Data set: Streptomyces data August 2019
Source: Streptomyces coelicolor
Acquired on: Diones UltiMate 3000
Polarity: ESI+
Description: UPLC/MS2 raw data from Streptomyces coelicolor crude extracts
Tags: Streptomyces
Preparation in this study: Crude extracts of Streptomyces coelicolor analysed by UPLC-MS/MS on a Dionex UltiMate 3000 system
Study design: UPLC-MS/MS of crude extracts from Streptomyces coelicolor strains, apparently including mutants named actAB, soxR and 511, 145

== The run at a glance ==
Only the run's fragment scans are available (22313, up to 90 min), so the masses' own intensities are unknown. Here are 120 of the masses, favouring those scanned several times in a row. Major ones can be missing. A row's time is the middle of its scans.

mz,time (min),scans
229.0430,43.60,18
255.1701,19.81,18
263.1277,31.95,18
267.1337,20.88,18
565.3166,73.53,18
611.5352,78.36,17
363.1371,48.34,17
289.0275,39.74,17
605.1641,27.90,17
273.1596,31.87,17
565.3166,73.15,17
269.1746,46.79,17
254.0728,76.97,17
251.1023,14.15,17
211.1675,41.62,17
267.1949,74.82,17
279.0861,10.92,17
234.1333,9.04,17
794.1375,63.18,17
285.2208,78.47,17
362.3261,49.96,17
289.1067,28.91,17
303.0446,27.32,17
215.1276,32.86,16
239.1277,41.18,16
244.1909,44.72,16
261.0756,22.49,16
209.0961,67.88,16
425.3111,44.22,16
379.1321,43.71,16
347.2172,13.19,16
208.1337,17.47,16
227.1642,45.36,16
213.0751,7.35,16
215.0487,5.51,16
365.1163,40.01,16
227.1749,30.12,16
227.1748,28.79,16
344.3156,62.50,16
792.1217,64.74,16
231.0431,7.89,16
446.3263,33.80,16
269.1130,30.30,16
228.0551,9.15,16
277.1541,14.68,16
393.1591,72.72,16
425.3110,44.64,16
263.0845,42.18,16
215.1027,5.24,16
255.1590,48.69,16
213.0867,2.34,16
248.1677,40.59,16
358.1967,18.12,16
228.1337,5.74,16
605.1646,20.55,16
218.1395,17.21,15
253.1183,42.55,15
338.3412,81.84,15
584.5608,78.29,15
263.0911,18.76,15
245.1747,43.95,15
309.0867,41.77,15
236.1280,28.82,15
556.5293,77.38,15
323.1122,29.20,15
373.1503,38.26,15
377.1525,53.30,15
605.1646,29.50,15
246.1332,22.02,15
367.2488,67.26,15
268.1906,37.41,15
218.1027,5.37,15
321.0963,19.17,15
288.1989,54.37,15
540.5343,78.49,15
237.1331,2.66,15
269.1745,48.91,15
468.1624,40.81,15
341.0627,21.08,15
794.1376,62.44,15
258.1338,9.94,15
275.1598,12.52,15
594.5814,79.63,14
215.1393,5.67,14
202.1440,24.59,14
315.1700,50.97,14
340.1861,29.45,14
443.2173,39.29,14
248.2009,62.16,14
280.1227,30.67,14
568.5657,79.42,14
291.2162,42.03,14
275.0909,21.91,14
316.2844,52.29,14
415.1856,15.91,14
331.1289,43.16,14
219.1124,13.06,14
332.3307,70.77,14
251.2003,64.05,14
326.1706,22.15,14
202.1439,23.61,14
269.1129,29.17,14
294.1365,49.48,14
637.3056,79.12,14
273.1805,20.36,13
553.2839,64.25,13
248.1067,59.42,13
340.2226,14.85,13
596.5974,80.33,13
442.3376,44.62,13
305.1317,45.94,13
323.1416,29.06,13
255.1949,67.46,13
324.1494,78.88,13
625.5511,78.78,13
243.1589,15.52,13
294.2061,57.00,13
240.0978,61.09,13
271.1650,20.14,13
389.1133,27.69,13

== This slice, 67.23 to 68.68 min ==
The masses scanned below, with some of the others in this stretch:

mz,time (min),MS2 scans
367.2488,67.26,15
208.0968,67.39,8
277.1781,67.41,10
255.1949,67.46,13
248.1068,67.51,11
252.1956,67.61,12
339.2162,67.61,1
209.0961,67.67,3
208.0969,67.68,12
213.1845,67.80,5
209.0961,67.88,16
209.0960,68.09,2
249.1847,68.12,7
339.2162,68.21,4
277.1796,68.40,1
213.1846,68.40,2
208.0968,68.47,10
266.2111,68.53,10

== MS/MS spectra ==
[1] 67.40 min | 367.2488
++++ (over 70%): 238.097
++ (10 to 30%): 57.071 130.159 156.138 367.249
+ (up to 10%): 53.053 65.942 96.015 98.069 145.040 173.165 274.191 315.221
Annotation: Ion C22H31N4O+, likely [M+H]+ of C22H30N4O; structure open. Likely class: Benzene and substituted derivatives.
Peaks:
- 57.071 = C4H9+
- 130.159 = C8H20N+
- 156.138 = C9H18NO+
- 173.165 = C9H21N2O+
- 238.097 = C14H12N3O+
- 274.191 = C16H24N3O+
- 367.249 = C22H31N4O+ (precursor)

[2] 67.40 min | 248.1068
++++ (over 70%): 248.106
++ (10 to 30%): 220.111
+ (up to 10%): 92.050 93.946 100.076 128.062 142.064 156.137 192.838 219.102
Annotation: Ion C17H14NO+, likely [M+H]+ of C17H13NO; structure open.
Peaks:
- 92.050 = C6H6N+
- 142.064 = C10H8N+
- 220.111 = C16H14N+
- 248.106 = C17H14NO+ (precursor)

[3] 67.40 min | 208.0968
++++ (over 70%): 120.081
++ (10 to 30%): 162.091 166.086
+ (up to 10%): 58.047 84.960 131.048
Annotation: Putatively N-acetylphenylalanine (C11H13NO3, [M+H]+): CC(=O)NC(Cc1ccccc1)C(=O)O. Belongs to Organic acids and derivatives / Carboxylic acids and derivatives.
Peaks:
- 120.081 = C8H10N+ phenylalanine immonium
- 131.048 = C9H7O+
- 162.091 = C10H12NO+
- 166.086 = C9H12NO2+

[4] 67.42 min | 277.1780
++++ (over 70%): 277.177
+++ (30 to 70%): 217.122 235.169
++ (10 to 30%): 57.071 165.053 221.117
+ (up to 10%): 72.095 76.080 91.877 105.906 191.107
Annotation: Tentatively 3,5-Di-tert-butyl-4-hydroxycinnamic acid, (E)-, CC(C)(C)c1cc(C=CC(=O)O)cc(C(C)(C)C)c1O or a related isomer (C17H24O3, [M+H]+).
Ranked candidates for C17H24O3 [M+H]+:
- 3,5-Di-tert-butyl-4-hydroxycinnamic acid, (E)-, CC(C)(C)c1cc(C=CC(=O)O)cc(C(C)(C)C)c1O: 31%
- 1-(3,5-ditert-butyl-4-hydroxyphenyl)propane-1,2-dione, CC(=O)C(=O)c1cc(C(C)(C)C)c(O)c(C(C)(C)C)c1: 4%
- not listed: 65%
Peaks:
- 57.071 = C4H9+
- 165.053 = C9H9O3+
- 191.107 = C12H15O2+
- 217.122 = C14H17O2+
- 221.117 = C13H17O3+
- 235.169 = C15H23O2+
- 277.177 = C17H25O3+ (precursor)

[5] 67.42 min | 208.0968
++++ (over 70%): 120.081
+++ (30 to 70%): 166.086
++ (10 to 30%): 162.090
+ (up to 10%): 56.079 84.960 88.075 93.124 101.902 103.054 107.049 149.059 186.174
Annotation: C11H13NO3, seen as [M+H]+. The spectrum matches N-acetylphenylalanine, CC(=O)NC(Cc1ccccc1)C(=O)O (MSI level 2).
Peaks:
- 103.054 = C8H7+
- 120.081 = C8H10N+ phenylalanine immonium
- 149.059 = C9H9O2+ (*C(Cc1ccccc1)C(=O)O)
- 162.090 = C10H12NO+
- 166.086 = C9H12NO2+

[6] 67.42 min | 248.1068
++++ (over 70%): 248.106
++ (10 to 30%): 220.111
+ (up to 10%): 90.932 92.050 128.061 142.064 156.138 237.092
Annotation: Ion C17H14NO+, likely [M+H]+ of C17H13NO; structure open.
Peaks:
- 92.050 = C6H6N+
- 128.061 = C10H8+•
- 142.064 = C10H8N+
- 220.111 = C16H14N+
- 248.106 = C17H14NO+ (precursor)

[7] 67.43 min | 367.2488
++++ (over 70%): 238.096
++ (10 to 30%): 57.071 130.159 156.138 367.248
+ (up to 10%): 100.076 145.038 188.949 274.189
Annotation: Ion C22H31N4O+, likely [M+H]+ of C22H30N4O; structure open. Likely class: Benzene and substituted derivatives.
Peaks:
- 57.071 = C4H9+
- 100.076 = C5H10NO+
- 130.159 = C8H20N+
- 145.038 = C8H5N2O+
- 156.138 = C9H18NO+
- 238.096 = C14H12N3O+
- 367.248 = C22H31N4O+ (precursor)

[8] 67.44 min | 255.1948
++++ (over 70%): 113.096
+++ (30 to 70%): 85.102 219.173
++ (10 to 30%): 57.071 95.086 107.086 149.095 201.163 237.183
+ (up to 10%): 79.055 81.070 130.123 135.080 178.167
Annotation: Composition C15H27O3+; not identified further.
Peaks:
- 57.071 = C4H9+
- 79.055 = C6H7+
- 81.070 = C6H9+
- 85.102 = C6H13+
- 95.086 = C7H11+
- 107.086 = C8H11+
- 113.096 = C7H13O+
- 135.080 = C9H11O+
- 201.163 = C15H21+
- 219.173 = C15H23O+
- 237.183 = C15H25O2+

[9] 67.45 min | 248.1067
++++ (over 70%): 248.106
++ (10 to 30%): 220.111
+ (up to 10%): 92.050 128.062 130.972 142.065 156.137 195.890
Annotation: Ion C17H14NO+, likely [M+H]+ of C17H13NO; structure open.
Peaks:
- 92.050 = C6H6N+
- 128.062 = C10H8+•
- 142.065 = C10H8N+
- 220.111 = C16H14N+
- 248.106 = C17H14NO+ (precursor)

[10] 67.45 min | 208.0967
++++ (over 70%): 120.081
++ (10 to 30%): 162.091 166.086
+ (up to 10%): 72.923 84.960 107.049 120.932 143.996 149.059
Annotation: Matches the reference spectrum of N-acetylphenylalanine. Formula C11H13NO3, ion [M+H]+, structure CC(=O)NC(Cc1ccccc1)C(=O)O.
Peaks:
- 120.081 = C8H10N+ phenylalanine immonium
- 149.059 = C9H9O2+ (*C(Cc1ccccc1)C(=O)O)
- 162.091 = C10H12NO+
- 166.086 = C9H12NO2+

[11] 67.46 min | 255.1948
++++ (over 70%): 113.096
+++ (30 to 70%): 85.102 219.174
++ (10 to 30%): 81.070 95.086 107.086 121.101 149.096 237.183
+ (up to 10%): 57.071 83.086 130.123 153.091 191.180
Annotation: Composition C15H27O3+; not identified further.
Peaks:
- 81.070 = C6H9+
- 83.086 = C6H11+
- 85.102 = C6H13+
- 95.086 = C7H11+
- 107.086 = C8H11+
- 113.096 = C7H13O+
- 121.101 = C9H13+
- 153.091 = C9H13O2+
- 219.174 = C15H23O+
- 237.183 = C15H25O2+

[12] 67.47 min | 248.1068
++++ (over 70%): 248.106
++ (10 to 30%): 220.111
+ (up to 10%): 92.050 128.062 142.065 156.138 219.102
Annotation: Ion C17H14NO+, likely [M+H]+ of C17H13NO; structure open.
Peaks:
- 92.050 = C6H6N+
- 128.062 = C10H8+•
- 142.065 = C10H8N+
- 219.102 = C16H13N+•
- 220.111 = C16H14N+
- 248.106 = C17H14NO+ (precursor)

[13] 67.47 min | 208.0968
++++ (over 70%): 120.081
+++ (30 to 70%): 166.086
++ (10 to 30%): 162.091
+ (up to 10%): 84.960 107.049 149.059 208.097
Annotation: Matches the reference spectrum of N-acetylphenylalanine. Formula C11H13NO3, ion [M+H]+, structure CC(=O)NC(Cc1ccccc1)C(=O)O. Compound class: Organic acids and derivatives / Carboxylic acids and derivatives.
Peaks:
- 120.081 = C8H10N+ phenylalanine immonium
- 149.059 = C9H9O2+ (*C(Cc1ccccc1)C(=O)O)
- 162.091 = C10H12NO+
- 166.086 = C9H12NO2+
- 208.097 = C11H14NO3+ (precursor)

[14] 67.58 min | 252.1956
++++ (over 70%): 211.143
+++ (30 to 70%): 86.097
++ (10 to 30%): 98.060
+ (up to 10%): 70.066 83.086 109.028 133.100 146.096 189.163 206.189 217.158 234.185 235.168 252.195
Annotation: Composition C15H26NO2+; not identified further. Some main peaks are unassigned, so the spectrum may be mixed.

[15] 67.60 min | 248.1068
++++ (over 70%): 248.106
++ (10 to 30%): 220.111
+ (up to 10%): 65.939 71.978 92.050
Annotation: Ion C17H14NO+, likely [M+H]+ of C17H13NO; structure open.
Ranked candidates for C17H13NO [M+H]+:
- 5-(7H-cyclopenta[b]pyridin-3-yl)-1,3-dihydroinden-2-one, O=C1Cc2ccc(-c3cnc4c(c3)C=CC4)cc2C1: 12%
- not listed: 88%
Peaks:
- 92.050 = C6H6N+
- 220.111 = C16H14N+
- 248.106 = C17H14NO+ (precursor)

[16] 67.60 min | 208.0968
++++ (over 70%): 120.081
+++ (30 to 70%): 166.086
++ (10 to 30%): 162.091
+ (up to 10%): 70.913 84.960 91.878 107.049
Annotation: [M+H]+ of C11H13NO3; best candidate, uncertain: N-acetylphenylalanine, CC(=O)NC(Cc1ccccc1)C(=O)O. Likely class: Carboxylic acids and derivatives.
Ranked candidates for C11H13NO3 [M+H]+:
- N-acetylphenylalanine, CC(=O)NC(Cc1ccccc1)C(=O)O: 61%
- not listed: 39%
Peaks:
- 120.081 = C8H10N+
- 162.091 = C10H12NO+
- 166.086 = C9H12NO2+

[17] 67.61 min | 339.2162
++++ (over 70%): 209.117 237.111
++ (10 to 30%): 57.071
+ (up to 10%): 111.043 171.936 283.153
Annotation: Tentative formulas, best first: C19H31O5+ 0.82. If C19H31O5+: assigned product ions: 283.153 C15H23O5+, 237.111 C13H17O4+, 209.117 C12H17O3+, 111.043 C6H7O2+, 57.071 C4H9+.

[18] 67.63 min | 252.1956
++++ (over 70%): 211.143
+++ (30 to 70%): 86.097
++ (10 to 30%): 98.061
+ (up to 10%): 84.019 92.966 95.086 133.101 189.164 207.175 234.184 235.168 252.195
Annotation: Composition C15H26NO2+; not identified further. Some main peaks are unassigned, so the spectrum may be mixed.

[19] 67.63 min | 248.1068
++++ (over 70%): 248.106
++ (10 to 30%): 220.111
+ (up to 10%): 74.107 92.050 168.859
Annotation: Ion C17H14NO+, likely [M+H]+ of C17H13NO; structure open.
Ranked candidates for C17H13NO [M+H]+:
- 5-(7H-cyclopenta[b]pyridin-3-yl)-1,3-dihydroinden-2-one, O=C1Cc2ccc(-c3cnc4c(c3)C=CC4)cc2C1: 11%
- not listed: 89%
Peaks:
- 92.050 = C6H6N+
- 220.111 = C16H14N+
- 248.106 = C17H14NO+ (precursor)

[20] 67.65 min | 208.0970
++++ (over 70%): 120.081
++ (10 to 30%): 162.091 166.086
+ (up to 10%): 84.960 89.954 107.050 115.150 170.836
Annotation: [M+H]+ of C11H13NO3; best candidate, uncertain: N-acetylphenylalanine, CC(=O)NC(Cc1ccccc1)C(=O)O. Likely class: Carboxylic acids and derivatives.
Ranked candidates for C11H13NO3 [M+H]+:
- N-acetylphenylalanine, CC(=O)NC(Cc1ccccc1)C(=O)O: 61%
- not listed: 39%
Peaks:
- 120.081 = C8H10N+
- 162.091 = C10H12NO+
- 166.086 = C9H12NO2+

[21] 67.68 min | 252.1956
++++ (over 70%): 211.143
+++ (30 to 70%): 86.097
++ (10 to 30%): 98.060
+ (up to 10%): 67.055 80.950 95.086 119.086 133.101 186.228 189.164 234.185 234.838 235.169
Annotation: Composition C15H26NO2+; not identified further. Some main peaks are unassigned, so the spectrum may be mixed.

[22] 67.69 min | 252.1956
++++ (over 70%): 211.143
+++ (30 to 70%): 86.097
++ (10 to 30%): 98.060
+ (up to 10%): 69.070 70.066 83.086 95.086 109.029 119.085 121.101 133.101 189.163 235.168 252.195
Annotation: Composition C15H26NO2+; not identified further. Some main peaks are unassigned, so the spectrum may be mixed.

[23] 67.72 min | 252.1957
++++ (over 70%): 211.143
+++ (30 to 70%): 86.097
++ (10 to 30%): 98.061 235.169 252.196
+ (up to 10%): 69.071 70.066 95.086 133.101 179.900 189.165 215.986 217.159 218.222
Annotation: Composition C15H26NO2+; not identified further. This scan alone may not settle the call.

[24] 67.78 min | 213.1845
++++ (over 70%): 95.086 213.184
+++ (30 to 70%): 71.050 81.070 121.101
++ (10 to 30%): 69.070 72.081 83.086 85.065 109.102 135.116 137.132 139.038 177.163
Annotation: Precursor loses 2 H2O to 177.163. By mass alone: 137.132 C10H17+, 109.102 C8H13+, 95.086 C7H11+, 85.065 C5H9O+, 83.086 C6H11+, 81.070 C6H9+, 71.050 C4H7O+, 69.070 C5H9+.

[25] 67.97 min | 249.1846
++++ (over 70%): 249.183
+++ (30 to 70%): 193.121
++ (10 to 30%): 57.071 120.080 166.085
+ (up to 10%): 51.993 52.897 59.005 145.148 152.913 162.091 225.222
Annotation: Precursor loses C4H8 to 193.121. By mass alone: 57.071 C4H9+.

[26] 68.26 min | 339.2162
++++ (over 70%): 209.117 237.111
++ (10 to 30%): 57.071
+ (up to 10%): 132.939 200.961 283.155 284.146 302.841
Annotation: Ion C19H31O5+, likely [M+H]+ of C19H30O5; structure open. This scan alone may not settle the call.
Peaks:
- 209.117 = C12H17O3+
- 237.111 = C13H17O4+
- 283.155 = C15H23O5+

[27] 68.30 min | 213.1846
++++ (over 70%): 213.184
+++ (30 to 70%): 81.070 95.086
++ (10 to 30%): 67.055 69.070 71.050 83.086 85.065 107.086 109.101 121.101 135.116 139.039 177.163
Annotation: Precursor loses 2 H2O to 177.163. By mass alone: 109.101 C8H13+, 95.086 C7H11+, 85.065 C5H9O+, 83.086 C6H11+, 81.070 C6H9+, 71.050 C4H7O+, 69.070 C5H9+, 67.055 C5H7+.

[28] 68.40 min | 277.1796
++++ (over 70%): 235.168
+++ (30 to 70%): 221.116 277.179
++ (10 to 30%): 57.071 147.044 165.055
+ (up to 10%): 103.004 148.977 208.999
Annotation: Tentatively 3,5-Di-tert-butyl-4-hydroxycinnamic acid, (E)-, CC(C)(C)c1cc(C=CC(=O)O)cc(C(C)(C)C)c1O or a related isomer (C17H24O3, [M+H]+).
Ranked candidates for C17H24O3 [M+H]+:
- 3,5-Di-tert-butyl-4-hydroxycinnamic acid, (E)-, CC(C)(C)c1cc(C=CC(=O)O)cc(C(C)(C)C)c1O: 32%
- 1-(3,5-ditert-butyl-4-hydroxyphenyl)propane-1,2-dione, CC(=O)C(=O)c1cc(C(C)(C)C)c(O)c(C(C)(C)C)c1: 4%
- not listed: 64%
Peaks:
- 147.044 = C9H7O2+
- 165.055 = C9H9O3+
- 221.116 = C13H17O3+
- 235.168 = C15H23O2+
- 277.179 = C17H25O3+ (precursor)

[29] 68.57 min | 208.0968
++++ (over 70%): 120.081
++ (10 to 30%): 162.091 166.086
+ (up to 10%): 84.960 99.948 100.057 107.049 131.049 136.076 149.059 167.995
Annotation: Level 2: N-acetylphenylalanine | C11H13NO3 | [M+H]+ | CC(=O)NC(Cc1ccccc1)C(=O)O.
Peaks:
- 120.081 = C8H10N+ phenylalanine immonium
- 131.049 = C9H7O+
- 149.059 = C9H9O2+ (*C(Cc1ccccc1)C(=O)O)
- 162.091 = C10H12NO+
- 166.086 = C9H12NO2+

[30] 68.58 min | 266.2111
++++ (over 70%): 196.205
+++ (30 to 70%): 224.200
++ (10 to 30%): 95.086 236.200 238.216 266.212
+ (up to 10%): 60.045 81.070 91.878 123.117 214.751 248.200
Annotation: Composition C16H28NO2+; not identified further.
Peaks:
- 60.045 = C2H6NO+
- 81.070 = C6H9+
- 95.086 = C7H11+
- 123.117 = C9H15+
- 196.205 = C13H26N+
- 224.200 = C14H26NO+
- 236.200 = C15H26NO+
- 238.216 = C15H28NO+
- 248.200 = C16H26NO+
- 266.212 = C16H28NO2+ (precursor)

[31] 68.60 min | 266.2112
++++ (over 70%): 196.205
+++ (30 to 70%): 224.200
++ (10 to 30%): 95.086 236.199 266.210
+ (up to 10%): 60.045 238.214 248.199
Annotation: Composition C16H28NO2+; not identified further.
Peaks:
- 60.045 = C2H6NO+
- 95.086 = C7H11+
- 196.205 = C13H26N+
- 224.200 = C14H26NO+
- 236.199 = C15H26NO+
- 238.214 = C15H28NO+
- 248.199 = C16H26NO+
- 266.210 = C16H28NO2+ (precursor)

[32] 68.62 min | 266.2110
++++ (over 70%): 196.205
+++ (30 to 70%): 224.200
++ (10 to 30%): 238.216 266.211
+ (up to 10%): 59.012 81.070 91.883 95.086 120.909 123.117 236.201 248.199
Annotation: Composition C16H28NO2+; not identified further.
Peaks:
- 81.070 = C6H9+
- 95.086 = C7H11+
- 123.117 = C9H15+
- 196.205 = C13H26N+
- 224.200 = C14H26NO+
- 236.201 = C15H26NO+
- 238.216 = C15H28NO+
- 248.199 = C16H26NO+
- 266.211 = C16H28NO2+ (precursor)

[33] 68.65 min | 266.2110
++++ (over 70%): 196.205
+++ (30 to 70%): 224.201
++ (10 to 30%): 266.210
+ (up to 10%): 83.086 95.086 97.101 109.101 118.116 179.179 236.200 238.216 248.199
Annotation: Composition C16H28NO2+; not identified further.
Peaks:
- 83.086 = C6H11+
- 95.086 = C7H11+
- 97.101 = C7H13+
- 109.101 = C8H13+
- 179.179 = C13H23+
- 196.205 = C13H26N+
- 224.201 = C14H26NO+
- 236.200 = C15H26NO+
- 238.216 = C15H28NO+
- 248.199 = C16H26NO+
- 266.210 = C16H28NO2+ (precursor)

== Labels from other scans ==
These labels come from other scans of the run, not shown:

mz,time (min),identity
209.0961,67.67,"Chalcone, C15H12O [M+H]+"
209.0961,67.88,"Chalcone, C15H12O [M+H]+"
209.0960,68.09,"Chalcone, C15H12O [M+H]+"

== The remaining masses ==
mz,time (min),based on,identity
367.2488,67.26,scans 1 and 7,probably C22H30N4O [M+H]+
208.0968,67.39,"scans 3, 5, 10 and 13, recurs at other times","putatively N-acetylphenylalanine, C11H13NO3 [M+H]+ (perhaps background, or a peak's tail)"
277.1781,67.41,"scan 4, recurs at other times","tentatively 3,5-Di-tert-butyl-4-hydroxycinnamic acid, (E)- or an isomer, C17H24O3 [M+H]+, usually a lab contaminant (perhaps background, or a peak's tail)"
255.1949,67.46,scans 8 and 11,C15H27O3+
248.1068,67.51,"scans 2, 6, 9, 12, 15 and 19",probably C17H13NO [M+H]+
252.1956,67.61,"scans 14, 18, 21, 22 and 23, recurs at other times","probably C15H26NO2+ (the spectrum may be mixed) (perhaps background, or a peak's tail)"
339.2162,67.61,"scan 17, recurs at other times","unassigned (perhaps background, or a peak's tail)"
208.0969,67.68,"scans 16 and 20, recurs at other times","tentatively N-acetylphenylalanine, C11H13NO3 [M+H]+ (perhaps background, or a peak's tail)"
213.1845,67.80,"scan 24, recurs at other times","unassigned (perhaps background, or a peak's tail)"
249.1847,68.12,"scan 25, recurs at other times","unassigned (perhaps background, or a peak's tail)"
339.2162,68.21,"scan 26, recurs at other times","probably C19H30O5 [M+H]+ (perhaps background, or a peak's tail)"
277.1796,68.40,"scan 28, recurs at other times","tentatively 3,5-Di-tert-butyl-4-hydroxycinnamic acid, (E)- or an isomer, C17H24O3 [M+H]+, usually a lab contaminant (perhaps background, or a peak's tail)"
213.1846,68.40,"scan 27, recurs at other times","unassigned (perhaps background, or a peak's tail)"
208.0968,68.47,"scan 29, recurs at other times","putatively N-acetylphenylalanine, C11H13NO3 [M+H]+ (perhaps background, or a peak's tail)"
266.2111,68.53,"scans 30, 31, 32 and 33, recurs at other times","C16H28NO2+ (perhaps background, or a peak's tail)"